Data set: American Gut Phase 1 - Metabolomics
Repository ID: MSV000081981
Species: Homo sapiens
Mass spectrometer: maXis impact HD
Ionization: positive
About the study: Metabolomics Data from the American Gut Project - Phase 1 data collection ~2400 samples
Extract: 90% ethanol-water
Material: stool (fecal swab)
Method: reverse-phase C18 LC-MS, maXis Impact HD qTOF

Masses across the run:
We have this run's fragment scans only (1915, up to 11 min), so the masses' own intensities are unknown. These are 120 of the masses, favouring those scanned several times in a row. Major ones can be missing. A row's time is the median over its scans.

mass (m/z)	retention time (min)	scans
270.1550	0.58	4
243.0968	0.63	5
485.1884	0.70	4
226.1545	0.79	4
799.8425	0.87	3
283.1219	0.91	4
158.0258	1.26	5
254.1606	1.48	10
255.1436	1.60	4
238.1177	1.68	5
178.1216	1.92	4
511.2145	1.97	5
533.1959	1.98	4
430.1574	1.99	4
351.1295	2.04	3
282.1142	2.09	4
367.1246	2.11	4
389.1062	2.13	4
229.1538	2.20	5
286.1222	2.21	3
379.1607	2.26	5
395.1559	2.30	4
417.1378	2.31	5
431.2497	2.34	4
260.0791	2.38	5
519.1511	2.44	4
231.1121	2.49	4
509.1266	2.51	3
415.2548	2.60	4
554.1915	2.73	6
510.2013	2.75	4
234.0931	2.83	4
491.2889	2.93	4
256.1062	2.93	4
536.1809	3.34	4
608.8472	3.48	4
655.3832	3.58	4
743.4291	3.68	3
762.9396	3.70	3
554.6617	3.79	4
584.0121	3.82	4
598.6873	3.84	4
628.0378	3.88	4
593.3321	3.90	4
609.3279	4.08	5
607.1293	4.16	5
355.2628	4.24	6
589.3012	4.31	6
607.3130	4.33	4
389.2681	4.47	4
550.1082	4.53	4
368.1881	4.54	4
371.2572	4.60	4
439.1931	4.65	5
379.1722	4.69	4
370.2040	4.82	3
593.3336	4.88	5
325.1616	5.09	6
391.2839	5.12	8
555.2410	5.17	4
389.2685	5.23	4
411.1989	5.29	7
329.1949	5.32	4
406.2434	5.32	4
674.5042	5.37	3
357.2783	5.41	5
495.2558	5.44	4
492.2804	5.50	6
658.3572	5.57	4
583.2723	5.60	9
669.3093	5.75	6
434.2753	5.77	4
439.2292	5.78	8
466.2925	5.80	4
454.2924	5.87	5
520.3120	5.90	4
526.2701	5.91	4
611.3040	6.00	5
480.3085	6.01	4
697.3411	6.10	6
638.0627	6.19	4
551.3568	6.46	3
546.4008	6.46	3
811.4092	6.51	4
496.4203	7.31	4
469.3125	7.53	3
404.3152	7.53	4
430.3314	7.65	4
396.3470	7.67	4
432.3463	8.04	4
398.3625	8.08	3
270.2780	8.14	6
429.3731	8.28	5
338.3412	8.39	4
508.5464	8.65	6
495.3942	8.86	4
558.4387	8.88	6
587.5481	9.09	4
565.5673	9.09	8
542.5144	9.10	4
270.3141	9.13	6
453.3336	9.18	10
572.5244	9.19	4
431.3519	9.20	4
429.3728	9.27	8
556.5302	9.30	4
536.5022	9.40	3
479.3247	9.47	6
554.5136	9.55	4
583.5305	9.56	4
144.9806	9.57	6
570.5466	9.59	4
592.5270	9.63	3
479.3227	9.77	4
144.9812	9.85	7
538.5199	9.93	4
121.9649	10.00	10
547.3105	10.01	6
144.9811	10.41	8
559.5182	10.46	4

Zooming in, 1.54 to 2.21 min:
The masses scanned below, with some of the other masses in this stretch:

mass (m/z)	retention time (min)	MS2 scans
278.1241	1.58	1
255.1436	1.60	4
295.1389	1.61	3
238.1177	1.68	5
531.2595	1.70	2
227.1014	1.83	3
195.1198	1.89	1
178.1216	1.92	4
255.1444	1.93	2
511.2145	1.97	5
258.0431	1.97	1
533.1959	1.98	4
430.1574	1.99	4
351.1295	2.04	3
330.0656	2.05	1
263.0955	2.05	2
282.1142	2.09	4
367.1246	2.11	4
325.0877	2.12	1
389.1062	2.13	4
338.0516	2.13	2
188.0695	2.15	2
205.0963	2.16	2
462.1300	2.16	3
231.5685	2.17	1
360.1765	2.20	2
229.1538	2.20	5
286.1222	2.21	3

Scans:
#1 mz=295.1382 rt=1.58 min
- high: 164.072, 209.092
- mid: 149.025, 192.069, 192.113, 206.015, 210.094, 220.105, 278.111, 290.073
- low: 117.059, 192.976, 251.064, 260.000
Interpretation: Neutral losses: NH3 to 278.111, C2H5NO2 to 220.105.

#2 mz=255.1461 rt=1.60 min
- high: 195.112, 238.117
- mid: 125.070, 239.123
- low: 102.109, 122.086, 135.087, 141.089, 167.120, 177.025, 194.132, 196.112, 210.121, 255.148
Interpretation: Ion C11H19N4O3+, likely [M+H]+ of C11H18N4O3; structure open.
Chance of each structure for C11H18N4O3 [M+H]+: NC(=O)NCCCC1NC(=O)C2CCCN2C1=O (in silico) 0.22; something else 0.78
Annotated peaks: 125.070: C6H9N2O+; 195.112: C10H15N2O2+ loss of CH4N2O; 238.117: C11H16N3O3+ loss of NH3; 239.123: C11H17N3O3+•

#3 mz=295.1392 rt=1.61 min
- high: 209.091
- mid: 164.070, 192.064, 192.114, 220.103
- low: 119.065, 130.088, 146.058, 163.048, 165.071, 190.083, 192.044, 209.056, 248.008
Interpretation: Formula candidates: C13H19N4O4+, score 0.17.

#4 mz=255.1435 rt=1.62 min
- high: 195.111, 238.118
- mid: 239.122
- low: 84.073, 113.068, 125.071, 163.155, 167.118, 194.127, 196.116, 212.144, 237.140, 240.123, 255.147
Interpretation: Ion formula probably C11H19N4O3+. A better scan would help confirm this.
Annotated peaks: 125.071: C6H9N2O+; 194.127: C10H16N3O+ loss of CH3NO2; 195.111: C10H15N2O2+ loss of CH4N2O; 238.118: C11H16N3O3+ loss of NH3

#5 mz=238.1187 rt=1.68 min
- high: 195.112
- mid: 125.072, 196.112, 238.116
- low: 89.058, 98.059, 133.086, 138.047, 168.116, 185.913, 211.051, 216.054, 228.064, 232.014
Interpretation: Appears at about the same time as scan 2, and together they fit one molecule, C11H18N4O3, as [M+H]+ there and [M+H-NH3]+ here. So this ion is probably C11H16N3O3+.
Annotated peaks: 98.059: C5H8NO+; 195.112: C10H15N2O2+ loss of HNCO; 238.116: C11H16N3O3+ precursor

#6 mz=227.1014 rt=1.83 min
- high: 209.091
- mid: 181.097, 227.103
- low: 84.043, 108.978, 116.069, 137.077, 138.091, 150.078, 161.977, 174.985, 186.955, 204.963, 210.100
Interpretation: Tentatively Cyclo(Pro-Glu), O=C(O)CCC1NC(=O)C2CCCN2C1=O or a related isomer (C10H14N2O4, [M+H]+).
Annotated peaks: 181.097: C9H13N2O2+ loss of CH2O2; 209.091: C10H13N2O3+ loss of H2O; 227.103: C10H15N2O4+ precursor

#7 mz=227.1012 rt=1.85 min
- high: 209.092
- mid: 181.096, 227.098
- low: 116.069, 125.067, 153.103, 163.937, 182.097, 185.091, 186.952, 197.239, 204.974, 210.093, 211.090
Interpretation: Ion C10H15N2O4+, likely [M+H]+ of C10H14N2O4; structure open. A better scan would help confirm this.
Annotated peaks: 116.069: C5H10NO2+; 181.096: C9H13N2O2+ loss of CH2O2; 209.092: C10H13N2O3+ loss of H2O

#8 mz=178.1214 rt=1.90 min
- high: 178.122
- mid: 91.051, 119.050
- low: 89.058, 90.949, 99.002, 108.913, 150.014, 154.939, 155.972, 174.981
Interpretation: Ion formula probably C11H16NO+.

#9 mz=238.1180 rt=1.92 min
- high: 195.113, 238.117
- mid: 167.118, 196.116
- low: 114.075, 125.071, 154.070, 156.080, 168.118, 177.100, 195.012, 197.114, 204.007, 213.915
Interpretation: This mass peaks at the same time as that of scan 2, and the two masses fit one molecule, C11H18N4O3, as [M+H]+ there and [M+H-NH3]+ here. That would make the ion C11H16N3O3+.
Chance of each structure for C11H15N3O3 [M+H]+: O=C=NCCCCN1C(=O)C2CCCN2C1=O (in silico) 0.10; something else 0.90
Annotated peaks: 125.071: C6H9N2O+; 167.118: C9H15N2O+ loss of C2HNO2; 195.113: C10H15N2O2+ loss of HNCO; 238.117: C11H16N3O3+ precursor

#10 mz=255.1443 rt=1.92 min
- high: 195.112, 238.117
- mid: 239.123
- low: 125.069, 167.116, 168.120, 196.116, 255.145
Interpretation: The ion is C11H19N4O3+.
Annotated peaks: 167.116: C9H15N2O+ loss of C2H4N2O2; 195.112: C10H15N2O2+ loss of CH4N2O; 238.117: C11H16N3O3+ loss of NH3; 255.145: C11H19N4O3+ precursor

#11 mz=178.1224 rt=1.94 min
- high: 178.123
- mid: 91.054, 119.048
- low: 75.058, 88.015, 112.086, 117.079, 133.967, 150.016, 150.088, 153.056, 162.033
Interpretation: The ion is C11H16NO+.

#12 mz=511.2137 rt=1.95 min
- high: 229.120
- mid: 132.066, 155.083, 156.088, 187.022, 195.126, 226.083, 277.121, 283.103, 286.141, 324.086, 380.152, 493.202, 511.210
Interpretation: Neutral losses: H2O to 493.202.

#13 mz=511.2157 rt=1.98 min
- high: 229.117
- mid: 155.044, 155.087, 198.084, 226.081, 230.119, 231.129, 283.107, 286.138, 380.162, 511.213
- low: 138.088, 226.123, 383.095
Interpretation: By mass alone: 155.044 C6H7N2O3+.

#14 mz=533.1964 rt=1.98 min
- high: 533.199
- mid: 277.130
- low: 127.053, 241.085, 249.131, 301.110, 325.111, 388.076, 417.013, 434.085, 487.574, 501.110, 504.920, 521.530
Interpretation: By mass alone: 127.053 C10H7+.

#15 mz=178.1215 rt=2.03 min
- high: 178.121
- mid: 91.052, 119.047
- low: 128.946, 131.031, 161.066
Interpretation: Ion formula probably C11H16NO+. A better scan would help confirm this.

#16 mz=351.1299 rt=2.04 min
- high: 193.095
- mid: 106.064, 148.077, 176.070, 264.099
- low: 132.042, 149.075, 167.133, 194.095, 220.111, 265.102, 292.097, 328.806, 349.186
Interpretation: By mass alone: 106.064 C7H8N+. Formula candidates: C18H18F3N2O2+, score 0.21.

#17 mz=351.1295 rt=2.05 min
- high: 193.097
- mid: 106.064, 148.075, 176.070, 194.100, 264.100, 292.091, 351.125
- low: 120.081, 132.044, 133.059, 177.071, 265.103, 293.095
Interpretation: By mass alone: 120.081 C8H10N+, 106.064 C7H8N+. Formula candidates: C15H19N4O6+, score 0.24.

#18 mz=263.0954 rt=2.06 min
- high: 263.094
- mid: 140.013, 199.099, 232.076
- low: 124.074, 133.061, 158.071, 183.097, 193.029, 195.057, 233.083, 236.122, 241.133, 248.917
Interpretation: [M+H]+ of C12H14N4OS: Thiochrome, CC1=C(CCO)SC2=Nc3nc(C)ncc3CN21.

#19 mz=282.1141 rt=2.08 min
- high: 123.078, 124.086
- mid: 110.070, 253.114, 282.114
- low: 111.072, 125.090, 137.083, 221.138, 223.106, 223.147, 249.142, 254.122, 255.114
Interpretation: By mass alone: 110.070 C5H8N3+. Possible markers: 110.070 (histidine immonium).

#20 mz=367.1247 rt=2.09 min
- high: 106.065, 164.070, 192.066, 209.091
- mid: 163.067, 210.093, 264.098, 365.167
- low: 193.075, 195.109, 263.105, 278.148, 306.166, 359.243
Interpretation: Ion C18H18F3N2O3+, likely [M+H]+ of C18H17F3N2O3; structure open. A better scan would help confirm this.
Chance of each structure for C18H17F3N2O3 [M+H]+: Ridogrel, O=C(O)CCCCON=C(c1cccnc1)c1cccc(C(F)(F)F)c1 0.25; something else 0.75
Annotated peaks: 163.067: C6H9F2N2O+; 164.070: C9H10NO2+; 192.066: C13H8N2+•; 209.091: C10H13N2O3+; 263.105: C15H16FO3+

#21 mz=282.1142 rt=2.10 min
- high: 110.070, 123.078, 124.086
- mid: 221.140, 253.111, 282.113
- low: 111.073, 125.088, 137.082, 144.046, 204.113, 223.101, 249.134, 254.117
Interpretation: By mass alone: 124.086 C6H10N3+.

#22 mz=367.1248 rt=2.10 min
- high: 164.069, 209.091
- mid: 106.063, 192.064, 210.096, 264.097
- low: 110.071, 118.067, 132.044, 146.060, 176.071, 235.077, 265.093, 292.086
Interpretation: Ion C18H18F3N2O3+, likely [M+H]+ of C18H17F3N2O3; structure open. A better scan would help confirm this.
Chance of each structure for C18H17F3N2O3 [M+H]+: Ridogrel, O=C(O)CCCCON=C(c1cccnc1)c1cccc(C(F)(F)F)c1 0.25; something else 0.75
Annotated peaks: 106.063: C7H8N+; 118.067: C5H9FNO+; 146.060: C6H9FNO2+; 164.069: C9H10NO2+; 176.071: C7H11FNO3+; 192.064: C10H10NO3+; 209.091: C10H13N2O3+; 235.077: C13H12FO3+; 264.097: C15H13F3N+; 265.093: C14H12F3N2+

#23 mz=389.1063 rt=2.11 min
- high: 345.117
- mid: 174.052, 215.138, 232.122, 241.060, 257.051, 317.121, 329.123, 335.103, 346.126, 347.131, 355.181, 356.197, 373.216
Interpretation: Appears at about the same time as scan 20, and together they fit one molecule, C18H17F3N2O3, as [M+H]+ there and [M+Na]+ here. The ion is then C18H17F3N2NaO3+.
Annotated peaks: 317.121: C16H17F3N2Na+ loss of C2O3; 345.117: C17H17F3N2NaO+ loss of CO2

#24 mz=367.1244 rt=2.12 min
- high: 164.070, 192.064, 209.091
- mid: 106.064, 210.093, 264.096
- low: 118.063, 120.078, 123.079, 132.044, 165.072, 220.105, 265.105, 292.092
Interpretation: Ion C18H18F3N2O3+, likely [M+H]+ of C18H17F3N2O3; structure open. A better scan would help confirm this.
Chance of each structure for C18H17F3N2O3 [M+H]+: Ridogrel, O=C(O)CCCCON=C(c1cccnc1)c1cccc(C(F)(F)F)c1 0.25; something else 0.75
Annotated peaks: 106.064: C7H8N+; 123.079: C8H11O+; 192.064: C10H10NO3+; 209.091: C10H13N2O3+; 264.096: C15H13F3N+; 292.092: C16H13F3NO+ loss of C2H5NO2

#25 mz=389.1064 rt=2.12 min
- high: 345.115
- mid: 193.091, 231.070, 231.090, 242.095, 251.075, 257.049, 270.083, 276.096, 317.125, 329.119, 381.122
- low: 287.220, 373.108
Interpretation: Elutes with scan 20, and the two masses fit one molecule, C18H17F3N2O3, as [M+H]+ there and [M+Na]+ here. That would make the ion C18H17F3N2NaO3+.
Annotated peaks: 251.075: C11H11F3N2Na+; 345.115: C17H17F3N2NaO+ loss of CO2

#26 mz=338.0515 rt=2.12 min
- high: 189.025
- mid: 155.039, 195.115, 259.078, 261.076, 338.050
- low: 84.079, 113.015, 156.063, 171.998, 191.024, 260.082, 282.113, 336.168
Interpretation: [M+H]+ of C8H15N7O2S3. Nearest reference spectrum famotidine, N=C(N)Nc1nc(CSCCC(=N)NS(N)(=O)=O)cs1; the fit is partial, so an isomer is as likely.
Annotated peaks: 171.998: C5H6N3S2+; 189.025: C5H9N4S2+; 259.078: C8H15N6S2+ loss of HNO2S; 338.050: C8H16N7O2S3+ precursor

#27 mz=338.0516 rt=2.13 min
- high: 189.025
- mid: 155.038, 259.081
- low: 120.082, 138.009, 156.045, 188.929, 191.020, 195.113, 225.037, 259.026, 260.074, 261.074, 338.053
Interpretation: Likely famotidine, NC(N)=Nc1nc(CSCCC(N)=NS(N)(=O)=O)cs1 (C8H15N7O2S3, [M+H]+).
Chance of each structure for C8H15N7O2S3 [M+H]+: famotidine, NC(N)=Nc1nc(CSCCC(N)=NS(N)(=O)=O)cs1 0.90; something else 0.10
Annotated peaks: 155.038: C5H7N4S+ (piece *Cc1csc(N=C(N)N)n1); 189.025: C5H9N4S2+ (piece *SCc1csc(N=C(N)N)n1); 260.074: C7H14N7S2+ loss of CH2O2S; 338.053: C8H16N7O2S3+ precursor

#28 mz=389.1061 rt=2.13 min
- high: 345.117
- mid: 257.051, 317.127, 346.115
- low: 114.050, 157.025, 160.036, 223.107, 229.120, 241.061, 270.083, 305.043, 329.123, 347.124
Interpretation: Comes out with scan 20, and together they fit one molecule, C18H17F3N2O3, as [M+H]+ there and [M+Na]+ here. The ion is then C18H17F3N2NaO3+.
Annotated peaks: 229.120: C15H17O2+; 345.117: C17H17F3N2NaO+ loss of CO2

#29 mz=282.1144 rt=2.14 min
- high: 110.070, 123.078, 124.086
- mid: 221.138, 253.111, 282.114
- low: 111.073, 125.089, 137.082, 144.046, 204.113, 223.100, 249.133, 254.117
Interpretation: By mass alone: 124.086 C6H10N3+, 110.070 C5H8N3+. Possible markers: 110.070 (histidine immonium).

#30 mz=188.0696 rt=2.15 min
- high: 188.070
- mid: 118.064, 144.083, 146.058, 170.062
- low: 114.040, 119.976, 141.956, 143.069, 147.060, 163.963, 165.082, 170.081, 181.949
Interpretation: The ion is C11H10NO2+.

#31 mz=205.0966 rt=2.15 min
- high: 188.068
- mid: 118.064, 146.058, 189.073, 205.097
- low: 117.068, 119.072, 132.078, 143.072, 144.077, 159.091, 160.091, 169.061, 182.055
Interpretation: Likely Tryptophan, NC(Cc1c[nH]c2ccccc12)C(=O)O (C11H12N2O2, [M+H]+).
Chance of each structure for C11H12N2O2 [M+H]+: Tryptophan, NC(Cc1c[nH]c2ccccc12)C(=O)O 0.82; something else 0.18
Annotated peaks: 118.064: C8H8N+ (piece *c1c[nH]c2ccccc12); 146.058: C9H8NO+ loss of C2H5NO; 159.091: C10H11N2+ tryptophan immonium; 188.068: C11H10NO2+ loss of NH3; 205.097: C11H13N2O2+ precursor

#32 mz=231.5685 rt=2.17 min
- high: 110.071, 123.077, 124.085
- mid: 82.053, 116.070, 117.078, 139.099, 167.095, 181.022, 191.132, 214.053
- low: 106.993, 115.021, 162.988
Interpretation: No annotation.

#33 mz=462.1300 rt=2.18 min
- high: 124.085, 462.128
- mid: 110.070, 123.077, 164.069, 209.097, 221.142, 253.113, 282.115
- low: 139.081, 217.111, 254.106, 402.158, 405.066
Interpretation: By mass alone: 110.070 C5H8N3+. Possible markers: 110.070 (histidine immonium).

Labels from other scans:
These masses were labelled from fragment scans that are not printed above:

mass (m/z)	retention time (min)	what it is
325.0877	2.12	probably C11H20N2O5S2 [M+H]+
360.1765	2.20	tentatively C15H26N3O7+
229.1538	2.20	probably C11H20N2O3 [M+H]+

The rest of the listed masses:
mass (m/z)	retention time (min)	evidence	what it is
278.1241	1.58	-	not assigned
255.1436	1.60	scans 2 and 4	probably C11H18N4O3 [M+H]+
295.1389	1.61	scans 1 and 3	not assigned
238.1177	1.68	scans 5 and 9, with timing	probably [M+H-NH3]+ of the molecule that gives 255.1436 (C11H18N4O3)
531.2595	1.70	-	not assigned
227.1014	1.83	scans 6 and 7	tentatively Cyclo(Pro-Glu) or an isomer, C10H14N2O4 [M+H]+
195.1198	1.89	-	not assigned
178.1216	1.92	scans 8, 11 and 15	tentatively C11H16NO+
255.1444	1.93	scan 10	C11H19N4O3+
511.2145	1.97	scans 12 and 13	not assigned
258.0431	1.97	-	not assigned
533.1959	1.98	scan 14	not assigned
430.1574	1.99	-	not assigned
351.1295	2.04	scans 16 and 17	not assigned
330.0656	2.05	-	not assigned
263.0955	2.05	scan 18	likely Thiochrome, C12H14N4OS [M+H]+
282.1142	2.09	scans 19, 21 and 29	not assigned
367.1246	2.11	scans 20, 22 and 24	probably C18H17F3N2O3 [M+H]+
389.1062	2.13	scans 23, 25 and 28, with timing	probably [M+Na]+ of the molecule that gives 367.1246 (C18H17F3N2O3)
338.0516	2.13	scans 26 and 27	likely famotidine, C8H15N7O2S3 [M+H]+
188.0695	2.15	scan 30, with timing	probably [M+H-NH3]+ of the molecule that gives 205.0963 (likely Tryptophan)
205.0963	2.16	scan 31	likely Tryptophan, C11H12N2O2 [M+H]+
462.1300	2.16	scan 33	not assigned
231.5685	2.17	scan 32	not assigned
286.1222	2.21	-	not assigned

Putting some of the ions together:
- At 1.60 min, 2 masses probably come from one molecule, C11H18N4O3: 255.1436 [M+H]+ and 238.1177 [M+H-NH3]+.
- At 2.11 min, 2 masses probably come from one molecule, C18H17F3N2O3: 367.1246 [M+H]+ and 389.1062 [M+Na]+.
- At 2.16 min, 2 masses probably come from one molecule, likely Tryptophan (C11H12N2O2): 205.0963 [M+H]+ and 188.0695 [M+H-NH3]+.